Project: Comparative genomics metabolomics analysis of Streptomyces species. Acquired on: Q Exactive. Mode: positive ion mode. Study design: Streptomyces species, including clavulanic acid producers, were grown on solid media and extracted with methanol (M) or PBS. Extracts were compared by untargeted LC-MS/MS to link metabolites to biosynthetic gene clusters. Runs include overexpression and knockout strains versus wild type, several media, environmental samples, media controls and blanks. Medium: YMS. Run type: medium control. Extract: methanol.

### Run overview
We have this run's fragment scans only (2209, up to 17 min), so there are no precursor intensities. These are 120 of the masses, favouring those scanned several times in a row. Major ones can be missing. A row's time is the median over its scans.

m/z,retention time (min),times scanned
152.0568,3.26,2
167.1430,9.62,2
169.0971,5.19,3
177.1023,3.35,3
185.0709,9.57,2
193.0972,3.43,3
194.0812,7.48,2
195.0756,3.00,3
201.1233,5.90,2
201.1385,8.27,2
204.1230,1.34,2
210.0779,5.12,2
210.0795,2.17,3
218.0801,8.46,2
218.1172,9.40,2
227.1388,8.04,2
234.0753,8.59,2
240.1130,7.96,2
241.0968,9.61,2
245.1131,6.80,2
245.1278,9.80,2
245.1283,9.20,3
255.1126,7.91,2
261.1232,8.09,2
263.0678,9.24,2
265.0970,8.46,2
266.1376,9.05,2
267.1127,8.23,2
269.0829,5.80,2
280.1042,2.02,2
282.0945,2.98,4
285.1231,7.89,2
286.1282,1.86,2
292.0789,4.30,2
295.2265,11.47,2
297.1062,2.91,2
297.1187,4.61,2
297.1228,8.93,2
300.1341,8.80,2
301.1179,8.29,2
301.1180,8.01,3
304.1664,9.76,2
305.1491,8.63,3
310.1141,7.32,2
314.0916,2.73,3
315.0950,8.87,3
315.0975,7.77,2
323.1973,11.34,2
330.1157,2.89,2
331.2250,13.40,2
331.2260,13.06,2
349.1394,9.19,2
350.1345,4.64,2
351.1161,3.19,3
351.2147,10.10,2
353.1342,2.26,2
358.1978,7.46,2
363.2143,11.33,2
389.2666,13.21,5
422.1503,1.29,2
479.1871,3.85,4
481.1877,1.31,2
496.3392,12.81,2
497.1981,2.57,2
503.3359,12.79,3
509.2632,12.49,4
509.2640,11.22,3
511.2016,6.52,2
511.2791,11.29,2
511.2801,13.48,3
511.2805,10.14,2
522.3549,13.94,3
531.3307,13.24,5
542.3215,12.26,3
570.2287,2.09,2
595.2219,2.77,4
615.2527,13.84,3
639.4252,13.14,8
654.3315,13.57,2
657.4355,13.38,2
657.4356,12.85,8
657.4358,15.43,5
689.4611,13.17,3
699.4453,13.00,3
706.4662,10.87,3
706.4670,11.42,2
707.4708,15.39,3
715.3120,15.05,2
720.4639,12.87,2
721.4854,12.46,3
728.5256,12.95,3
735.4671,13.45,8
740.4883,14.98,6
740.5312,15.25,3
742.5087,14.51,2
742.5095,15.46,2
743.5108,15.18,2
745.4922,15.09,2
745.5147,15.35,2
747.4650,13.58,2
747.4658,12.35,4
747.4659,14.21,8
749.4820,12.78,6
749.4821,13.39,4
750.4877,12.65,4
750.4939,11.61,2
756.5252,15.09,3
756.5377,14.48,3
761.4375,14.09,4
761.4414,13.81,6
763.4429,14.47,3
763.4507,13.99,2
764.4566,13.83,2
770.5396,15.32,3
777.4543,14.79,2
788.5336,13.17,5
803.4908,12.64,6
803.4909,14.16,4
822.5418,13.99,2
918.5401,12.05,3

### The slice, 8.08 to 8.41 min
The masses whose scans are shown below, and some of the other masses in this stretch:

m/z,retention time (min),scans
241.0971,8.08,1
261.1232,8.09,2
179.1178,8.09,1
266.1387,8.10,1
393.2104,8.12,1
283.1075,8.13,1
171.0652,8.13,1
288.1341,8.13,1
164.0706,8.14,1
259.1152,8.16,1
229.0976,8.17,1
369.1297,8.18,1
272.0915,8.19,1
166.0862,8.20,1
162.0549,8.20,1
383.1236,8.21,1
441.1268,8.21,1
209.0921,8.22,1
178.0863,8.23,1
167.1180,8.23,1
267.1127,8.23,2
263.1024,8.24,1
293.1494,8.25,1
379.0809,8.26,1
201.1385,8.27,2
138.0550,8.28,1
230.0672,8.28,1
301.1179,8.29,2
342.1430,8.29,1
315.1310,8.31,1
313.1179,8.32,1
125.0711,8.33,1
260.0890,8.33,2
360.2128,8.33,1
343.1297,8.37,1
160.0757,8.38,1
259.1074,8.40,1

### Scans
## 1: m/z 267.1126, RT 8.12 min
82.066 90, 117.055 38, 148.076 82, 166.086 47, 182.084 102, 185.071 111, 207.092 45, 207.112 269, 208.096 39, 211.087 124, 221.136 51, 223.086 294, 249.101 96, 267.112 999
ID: C16H15N2O2+; most likely C16H14N2O2 as [M+H]+. No structure assigned.
Ranked candidates:
  13% CC(=O)CCC(=O)c1nccc2c1[nH]c1ccccc12 as [M+H]+ (in silico)
  4% O=CCCCC(=O)c1nccc2c1[nH]c1ccccc12 as [M+H]+ (in silico)
  3% Fusarindole D, O=C(CCC(O)CO)c1nccc2c1[nH]c1ccccc12 as [M+H-H2O]+
  80% not listed
Assigned peaks:
  82.066 C5H8N+
  148.076 C9H10NO+
  182.084 C12H10N2+•
  185.071 C11H9N2O+
  207.092 C14H11N2+
  211.087 C13H11N2O+
  223.086 C14H11N2O+
  267.112 C16H15N2O2+ precursor

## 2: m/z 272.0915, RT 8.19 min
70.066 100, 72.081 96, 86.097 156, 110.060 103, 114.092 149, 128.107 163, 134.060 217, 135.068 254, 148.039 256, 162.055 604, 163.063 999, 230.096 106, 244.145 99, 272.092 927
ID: C15H14NO4+; most likely C15H13NO4 as [M+H]+. No structure assigned.
Assigned peaks:
  70.066 C4H8N+
  110.060 C6H8NO+
  134.060 C8H8NO+
  135.068 C8H9NO+•
  148.039 C8H6NO2+
  162.055 C9H8NO2+
  163.063 C9H9NO2+•
  272.092 C15H14NO4+ precursor

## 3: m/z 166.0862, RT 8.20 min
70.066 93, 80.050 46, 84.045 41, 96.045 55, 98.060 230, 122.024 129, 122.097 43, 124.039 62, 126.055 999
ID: Ion formula C9H12NO2+; adduct and structure open.
Assigned peaks:
  70.066 C4H8N+
  80.050 C5H6N+
  84.045 C4H6NO+
  96.045 C5H6NO+
  98.060 C5H8NO+
  122.024 C6H4NO2+
  122.097 C8H12N+
  124.039 C6H6NO2+
  126.055 C6H8NO2+

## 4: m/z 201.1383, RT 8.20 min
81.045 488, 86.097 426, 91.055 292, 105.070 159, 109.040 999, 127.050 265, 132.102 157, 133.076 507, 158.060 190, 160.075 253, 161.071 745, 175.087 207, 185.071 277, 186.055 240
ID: Tentative composition C13H17N2+. This spectrum alone may not be enough to confirm it. Much of the strong signal is not assigned to this ion.

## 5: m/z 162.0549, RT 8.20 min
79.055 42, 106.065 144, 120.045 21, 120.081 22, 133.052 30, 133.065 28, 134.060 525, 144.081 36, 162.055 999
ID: Ion formula C9H8NO2+; adduct and structure open.
Ranked candidates for C9H7NO2 [M+H]+:
  41% 1-Methylisatin, CN1C(=O)C(=O)c2ccccc21
  3% Cn1c2occc2c2ccoc21
  56% not listed
Assigned peaks:
  79.055 C6H7+
  106.065 C7H8N+
  120.045 C7H6NO+
  134.060 C8H8NO+
  162.055 C9H8NO2+ precursor

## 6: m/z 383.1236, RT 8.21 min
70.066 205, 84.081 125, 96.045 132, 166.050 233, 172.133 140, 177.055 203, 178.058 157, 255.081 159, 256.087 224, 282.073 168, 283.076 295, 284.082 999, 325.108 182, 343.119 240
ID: By mass alone: 172.133 C9H18NO2+, 96.045 C5H6NO+, 84.081 C5H10N+.

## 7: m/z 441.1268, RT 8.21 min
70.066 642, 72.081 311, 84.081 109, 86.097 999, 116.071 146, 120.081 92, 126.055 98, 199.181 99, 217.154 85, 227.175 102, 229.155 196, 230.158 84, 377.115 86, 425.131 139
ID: By mass alone: 126.055 C6H8NO2+, 120.081 C8H10N+, 116.071 C5H10NO2+, 86.097 C5H12N+.

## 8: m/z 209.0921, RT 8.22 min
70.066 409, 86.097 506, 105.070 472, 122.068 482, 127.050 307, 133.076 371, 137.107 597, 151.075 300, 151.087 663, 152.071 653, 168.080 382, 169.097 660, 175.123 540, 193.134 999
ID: Tentative composition C10H13N2O3+. Another ion of the same compound would help confirm this.
Assigned peaks:
  70.066 C4H8N+
  105.070 C8H9+
  127.050 C5H7N2O2+
  133.076 C8H9N2+
  137.107 C8H13N2+
  151.075 C9H11O2+
  151.087 C8H11N2O+
  152.071 C8H10NO2+

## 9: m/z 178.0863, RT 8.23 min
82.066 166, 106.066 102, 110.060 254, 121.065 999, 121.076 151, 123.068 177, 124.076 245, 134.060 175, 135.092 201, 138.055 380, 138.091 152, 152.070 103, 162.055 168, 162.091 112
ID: [M+H-H2O]+ of C10H13NO3; a weak lead is N-Acetyldopamine, CC(=O)NCCc1ccc(O)c(O)c1 or something close to it.
Ranked candidates for C10H13NO3 [M+H-H2O]+:
  31% N-Acetyldopamine, CC(=O)NCCc1ccc(O)c(O)c1
  3% 2-hydroxy-N-[2-(4-hydroxyphenyl)ethyl]acetamide, O=C(CO)NCCc1ccc(O)cc1 (in silico)
  66% not listed
Assigned peaks:
  82.066 C5H8N+
  106.066 C7H8N+
  110.060 C6H8NO+
  121.065 C8H9O+
  124.076 C7H10NO+
  134.060 C8H8NO+
  138.055 C7H8NO2+
  152.070 C8H10NO2+
  162.055 C9H8NO2+

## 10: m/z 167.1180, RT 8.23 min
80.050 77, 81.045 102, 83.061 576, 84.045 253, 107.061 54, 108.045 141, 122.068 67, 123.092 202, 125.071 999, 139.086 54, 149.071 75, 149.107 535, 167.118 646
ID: Ion formula C9H15N2O+; adduct and structure open.
Assigned peaks:
  80.050 C5H6N+
  81.045 C4H5N2+
  83.061 C4H7N2+
  84.045 C4H6NO+
  107.061 C6H7N2+
  108.045 C6H6NO+
  123.092 C7H11N2+
  125.071 C6H9N2O+
  139.086 C7H11N2O+
  149.107 C9H13N2+
  167.118 C9H15N2O+ precursor

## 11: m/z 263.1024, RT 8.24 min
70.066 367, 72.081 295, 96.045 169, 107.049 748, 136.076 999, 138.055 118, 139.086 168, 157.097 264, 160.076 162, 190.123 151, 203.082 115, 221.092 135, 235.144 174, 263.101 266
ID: C13H15N2O4+; most likely C13H14N2O4 as [M+H]+. No structure assigned.
Assigned peaks:
  70.066 C4H8N+
  72.081 C4H10N+
  96.045 C5H6NO+
  107.049 C7H7O+
  136.076 C8H10NO+
  138.055 C7H8NO2+
  139.086 C7H11N2O+
  160.076 C10H10NO+
  203.082 C11H11N2O2+
  221.092 C11H13N2O3+
  263.101 C13H15N2O4+ precursor

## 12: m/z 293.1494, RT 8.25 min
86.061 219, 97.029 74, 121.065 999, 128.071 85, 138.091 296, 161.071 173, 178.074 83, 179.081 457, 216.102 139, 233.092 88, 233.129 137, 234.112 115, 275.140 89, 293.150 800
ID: C15H21N2O4+; most likely C15H20N2O4 as [M+H]+. No structure assigned.
Assigned peaks:
  86.061 C4H8NO+
  97.029 C5H5O2+
  121.065 C8H9O+
  128.071 C6H10NO2+
  138.091 C8H12NO+
  161.071 C9H9N2O+
  179.081 C9H11N2O2+
  216.102 C13H14NO2+
  233.092 C12H13N2O3+
  233.129 C13H17N2O2+
  234.112 C13H16NO3+
  275.140 C15H19N2O3+
  293.150 C15H21N2O4+ precursor

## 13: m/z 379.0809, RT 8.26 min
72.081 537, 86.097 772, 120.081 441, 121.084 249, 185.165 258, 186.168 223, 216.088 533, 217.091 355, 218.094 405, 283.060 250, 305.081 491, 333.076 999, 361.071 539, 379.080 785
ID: Losses from the precursor: H2O to 361.071, CH2O2 to 333.076, C2H2O3 to 305.081. By mass alone: 120.081 C8H10N+, 86.097 C5H12N+.

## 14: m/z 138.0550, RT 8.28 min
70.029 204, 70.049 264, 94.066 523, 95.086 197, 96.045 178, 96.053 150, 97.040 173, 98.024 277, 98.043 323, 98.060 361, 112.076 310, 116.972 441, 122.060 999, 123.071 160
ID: Ion formula C7H8NO2+; adduct and structure open.

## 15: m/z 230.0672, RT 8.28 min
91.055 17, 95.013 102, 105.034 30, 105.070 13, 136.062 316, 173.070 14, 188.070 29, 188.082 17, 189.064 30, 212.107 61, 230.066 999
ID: Ranked ion formulas (unconfirmed): C10H8N5O2+, score 0.81. The first would be C10H7N5O2 as [M+H]+. Assuming C10H8N5O2+: peaks explained: 105.034 C7H5O+, 95.013 C5H3O2+, 91.055 C7H7+.

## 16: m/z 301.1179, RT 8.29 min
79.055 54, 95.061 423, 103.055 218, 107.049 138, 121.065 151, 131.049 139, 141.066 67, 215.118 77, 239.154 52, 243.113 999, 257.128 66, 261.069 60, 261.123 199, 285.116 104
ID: [M+H]+ of C16H16N2O4; best candidate, uncertain: 3,4,5-trihydroxy-1-(9H-pyrido[3,4-b]indol-1-yl)pentan-1-one, O=C(CC(O)C(O)CO)c1nccc2c1[nH]c1ccccc12. Likely class: Harmala alkaloids. This scan alone may not settle the call.
Ranked candidates for C16H16N2O4 [M+H]+:
  57% 3,4,5-trihydroxy-1-(9H-pyrido[3,4-b]indol-1-yl)pentan-1-one, O=C(CC(O)C(O)CO)c1nccc2c1[nH]c1ccccc12
  3% 3,4,5-trihydroxy-2-(9H-pyrido[3,4-b]indol-1-yl)pentanal, O=CC(c1nccc2c1[nH]c1ccccc12)C(O)C(O)CO
  40% not listed
Assigned peaks:
  79.055 C6H7+
  95.061 C5H7N2+
  103.055 C8H7+
  107.049 C7H7O+
  121.065 C8H9O+
  131.049 C9H7O+
  141.066 C6H9N2O2+
  215.118 C13H15N2O+
  243.113 C14H15N2O2+
  257.128 C15H17N2O2+

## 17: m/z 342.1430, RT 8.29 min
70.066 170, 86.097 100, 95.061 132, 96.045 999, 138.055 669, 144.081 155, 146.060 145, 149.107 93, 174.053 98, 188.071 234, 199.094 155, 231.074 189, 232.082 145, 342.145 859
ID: By mass alone: 149.107 C9H13N2+, 144.081 C10H10N+, 138.055 C7H8NO2+, 96.045 C5H6NO+, 95.061 C5H7N2+, 86.097 C5H12N+.

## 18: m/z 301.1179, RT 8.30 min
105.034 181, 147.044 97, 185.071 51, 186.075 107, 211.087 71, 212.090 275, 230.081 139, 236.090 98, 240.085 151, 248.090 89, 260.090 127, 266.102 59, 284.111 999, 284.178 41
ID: Ion formula C16H17N2O4+; adduct and structure open. This scan alone may not settle the call. Much of the strong signal is not assigned to this ion.

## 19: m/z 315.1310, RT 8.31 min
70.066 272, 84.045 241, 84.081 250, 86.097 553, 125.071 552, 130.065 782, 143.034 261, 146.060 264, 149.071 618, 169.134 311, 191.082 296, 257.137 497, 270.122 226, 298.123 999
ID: Elutes with scan 12, and together they fit one molecule, C15H20N2O4, as [M+H]+ there and [M+Na]+ here. So this ion is probably C15H20N2NaO4+.
Assigned peaks:
  70.066 C4H8N+
  84.045 C4H6NO+
  84.081 C5H10N+
  86.097 C5H12N+
  125.071 C6H9N2O+
  130.065 C9H8N+
  143.034 C6H7O4+
  146.060 C9H8NO+
  149.071 C8H9N2O+
  169.134 C9H17N2O+
  191.082 C10H11N2O2+

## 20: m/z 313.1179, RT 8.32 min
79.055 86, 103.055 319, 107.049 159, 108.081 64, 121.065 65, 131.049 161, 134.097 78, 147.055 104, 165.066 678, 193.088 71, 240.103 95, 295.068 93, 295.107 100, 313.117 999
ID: C17H17N2O4+; most likely C17H16N2O4 as [M+H]+. No structure assigned.
Assigned peaks:
  79.055 C6H7+
  103.055 C8H7+
  107.049 C7H7O+
  108.081 C7H10N+
  121.065 C8H9O+
  131.049 C9H7O+
  134.097 C9H12N+
  147.055 C8H7N2O+
  165.066 C8H9N2O2+
  193.088 C14H11N+•
  240.103 C15H14NO2+
  313.117 C17H17N2O4+ precursor

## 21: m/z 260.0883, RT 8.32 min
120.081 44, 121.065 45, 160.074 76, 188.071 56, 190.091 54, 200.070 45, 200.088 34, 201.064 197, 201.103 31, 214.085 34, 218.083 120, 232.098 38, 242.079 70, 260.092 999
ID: Losses from the precursor: H2O to 242.079. By mass alone: 121.065 C8H9O+, 120.081 C8H10N+.

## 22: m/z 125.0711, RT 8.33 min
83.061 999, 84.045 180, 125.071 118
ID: C6H9N2O+; most likely C6H8N2O as [M+H]+. No structure assigned.
Assigned peaks:
  83.061 C4H7N2+
  84.045 C4H6NO+
  125.071 C6H9N2O+ precursor

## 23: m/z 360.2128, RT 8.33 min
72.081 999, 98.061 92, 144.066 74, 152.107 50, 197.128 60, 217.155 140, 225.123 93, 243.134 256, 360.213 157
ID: [M+H]+ of C16H29N3O6; a weak lead is CC(C)C(NC(=O)C(NC(=O)CCCC(N)C(=O)O)C(C)C)C(=O)O or something close to it. Likely class: Carboxylic acids and derivatives.
Ranked candidates for C16H29N3O6 [M+H]+:
  39% CC(C)C(NC(=O)C(NC(=O)CCCC(N)C(=O)O)C(C)C)C(=O)O
  61% not listed
Assigned peaks:
  72.081 C4H10N+
  98.061 C5H8NO+
  144.066 C6H10NO3+
  152.107 C9H14NO+
  197.128 C10H17N2O2+
  217.155 C10H21N2O3+
  225.123 C11H17N2O3+
  243.134 C11H19N2O4+
  360.213 C16H30N3O6+ precursor

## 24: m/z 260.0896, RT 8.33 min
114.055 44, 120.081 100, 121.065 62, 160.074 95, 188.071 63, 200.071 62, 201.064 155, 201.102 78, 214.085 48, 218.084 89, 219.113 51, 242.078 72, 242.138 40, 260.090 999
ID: C12H15NNaO4+; most likely C12H15NO4 as [M+Na]+. No structure assigned.
Ranked candidates for C12H15NO4 [M+Na]+:
  10% 4-[2-(4-hydroxyphenyl)ethylamino]-4-oxobutanoic acid, O=C(O)CCC(=O)NCCc1ccc(O)cc1
  90% not listed
Assigned peaks:
  114.055 C5H8NO2+
  120.081 C8H10N+
  121.065 C8H9O+
  160.074 C8H11NNaO+
  188.071 C11H10NO2+
  200.071 C12H10NO2+
  242.078 C12H13NNaO3+
  260.090 C12H15NNaO4+ precursor

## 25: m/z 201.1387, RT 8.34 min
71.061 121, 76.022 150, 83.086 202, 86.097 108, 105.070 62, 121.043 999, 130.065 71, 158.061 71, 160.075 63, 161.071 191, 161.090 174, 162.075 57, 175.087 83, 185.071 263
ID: Tentative composition C13H17N2+. This spectrum alone may not be enough to confirm it. Much of the strong signal is not assigned to this ion.

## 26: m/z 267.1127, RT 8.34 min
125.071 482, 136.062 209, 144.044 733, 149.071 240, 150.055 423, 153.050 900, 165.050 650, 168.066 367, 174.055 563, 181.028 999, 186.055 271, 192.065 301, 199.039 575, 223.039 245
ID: C16H15N2O2+; most likely C16H14N2O2 as [M+H]+. No structure assigned. This scan alone may not settle the call.
Ranked candidates for C16H14N2O2 [M+H]+:
  10% O=CCCCC(=O)c1nccc2c1[nH]c1ccccc12 (in silico)
  5% CC(=O)CCC(=O)c1nccc2c1[nH]c1ccccc12 (in silico)
  85% not listed
Assigned peaks:
  125.071 C6H9N2O+
  144.044 C9H6NO+
  149.071 C8H9N2O+
  150.055 C8H8NO2+
  174.055 C10H8NO2+
  186.055 C11H8NO2+

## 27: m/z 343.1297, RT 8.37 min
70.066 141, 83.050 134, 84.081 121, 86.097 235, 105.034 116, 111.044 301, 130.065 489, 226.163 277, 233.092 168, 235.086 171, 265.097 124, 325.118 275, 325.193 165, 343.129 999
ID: By mass alone: 130.065 C9H8N+, 111.044 C6H7O2+, 86.097 C5H12N+, 84.081 C5H10N+.

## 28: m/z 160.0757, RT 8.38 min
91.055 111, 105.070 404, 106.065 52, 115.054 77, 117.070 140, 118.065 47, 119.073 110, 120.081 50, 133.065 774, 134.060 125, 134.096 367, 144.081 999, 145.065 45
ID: Ion formula C10H10NO+; adduct and structure open.
Assigned peaks:
  91.055 C7H7+
  105.070 C8H9+
  106.065 C7H8N+
  115.054 C9H7+
  117.070 C9H9+
  118.065 C8H8N+
  119.073 C8H9N+•
  133.065 C9H9O+
  134.060 C8H8NO+

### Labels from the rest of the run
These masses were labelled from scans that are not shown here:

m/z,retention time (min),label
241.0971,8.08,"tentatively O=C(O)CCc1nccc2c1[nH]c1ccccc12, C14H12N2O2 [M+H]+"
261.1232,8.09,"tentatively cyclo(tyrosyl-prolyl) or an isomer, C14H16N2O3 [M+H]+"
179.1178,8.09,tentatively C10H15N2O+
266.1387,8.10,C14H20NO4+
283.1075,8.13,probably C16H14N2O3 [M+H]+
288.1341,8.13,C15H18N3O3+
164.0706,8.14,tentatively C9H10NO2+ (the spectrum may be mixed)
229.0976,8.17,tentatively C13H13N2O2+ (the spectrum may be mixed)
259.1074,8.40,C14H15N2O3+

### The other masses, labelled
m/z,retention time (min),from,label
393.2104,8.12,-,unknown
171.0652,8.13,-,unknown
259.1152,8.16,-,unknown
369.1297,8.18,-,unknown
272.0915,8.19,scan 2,probably C15H13NO4 [M+H]+
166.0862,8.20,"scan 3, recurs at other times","C9H12NO2+ (perhaps background, or a peak's tail)"
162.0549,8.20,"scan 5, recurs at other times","C9H8NO2+ (perhaps background, or a peak's tail)"
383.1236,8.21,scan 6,unknown
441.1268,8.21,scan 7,unknown
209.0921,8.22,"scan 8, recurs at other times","tentatively C10H13N2O3+ (perhaps background, or a peak's tail)"
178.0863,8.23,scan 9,"tentatively N-Acetyldopamine or an isomer, C10H13NO3 [M+H-H2O]+"
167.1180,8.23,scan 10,C9H15N2O+
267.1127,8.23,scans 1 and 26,probably C16H14N2O2 [M+H]+
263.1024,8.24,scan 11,probably C13H14N2O4 [M+H]+
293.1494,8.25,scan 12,probably C15H20N2O4 [M+H]+
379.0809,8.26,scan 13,unknown
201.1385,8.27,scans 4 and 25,tentatively C13H17N2+ (the spectrum may be mixed)
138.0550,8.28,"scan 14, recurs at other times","probably C7H8NO2+ (perhaps background, or a peak's tail)"
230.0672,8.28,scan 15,unknown
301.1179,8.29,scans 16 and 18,"tentatively 3,4,5-trihydroxy-1-(9H-pyrido[3,4-b]indol-1-yl)pentan-1-one, C16H16N2O4 [M+H]+"
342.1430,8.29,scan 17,unknown
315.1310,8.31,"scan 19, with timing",probably [M+Na]+ of the molecule that gives 293.1494 (C15H20N2O4)
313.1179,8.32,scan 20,probably C17H16N2O4 [M+H]+
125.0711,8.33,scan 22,probably C6H8N2O [M+H]+
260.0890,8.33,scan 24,probably C12H15NO4 [M+Na]+
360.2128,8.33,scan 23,"tentatively CC(C)C(NC(=O)C(NC(=O)CCCC(N)C(=O)O)C(C)C)C(=O)O or an isomer, C16H29N3O6 [M+H]+"
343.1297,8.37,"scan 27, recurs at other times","unknown (perhaps background, or a peak's tail)"
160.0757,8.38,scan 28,C10H10NO+

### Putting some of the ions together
- At 8.25 min, 2 masses probably come from one molecule, C15H20N2O4: 293.1494 [M+H]+ and 315.1310 [M+Na]+.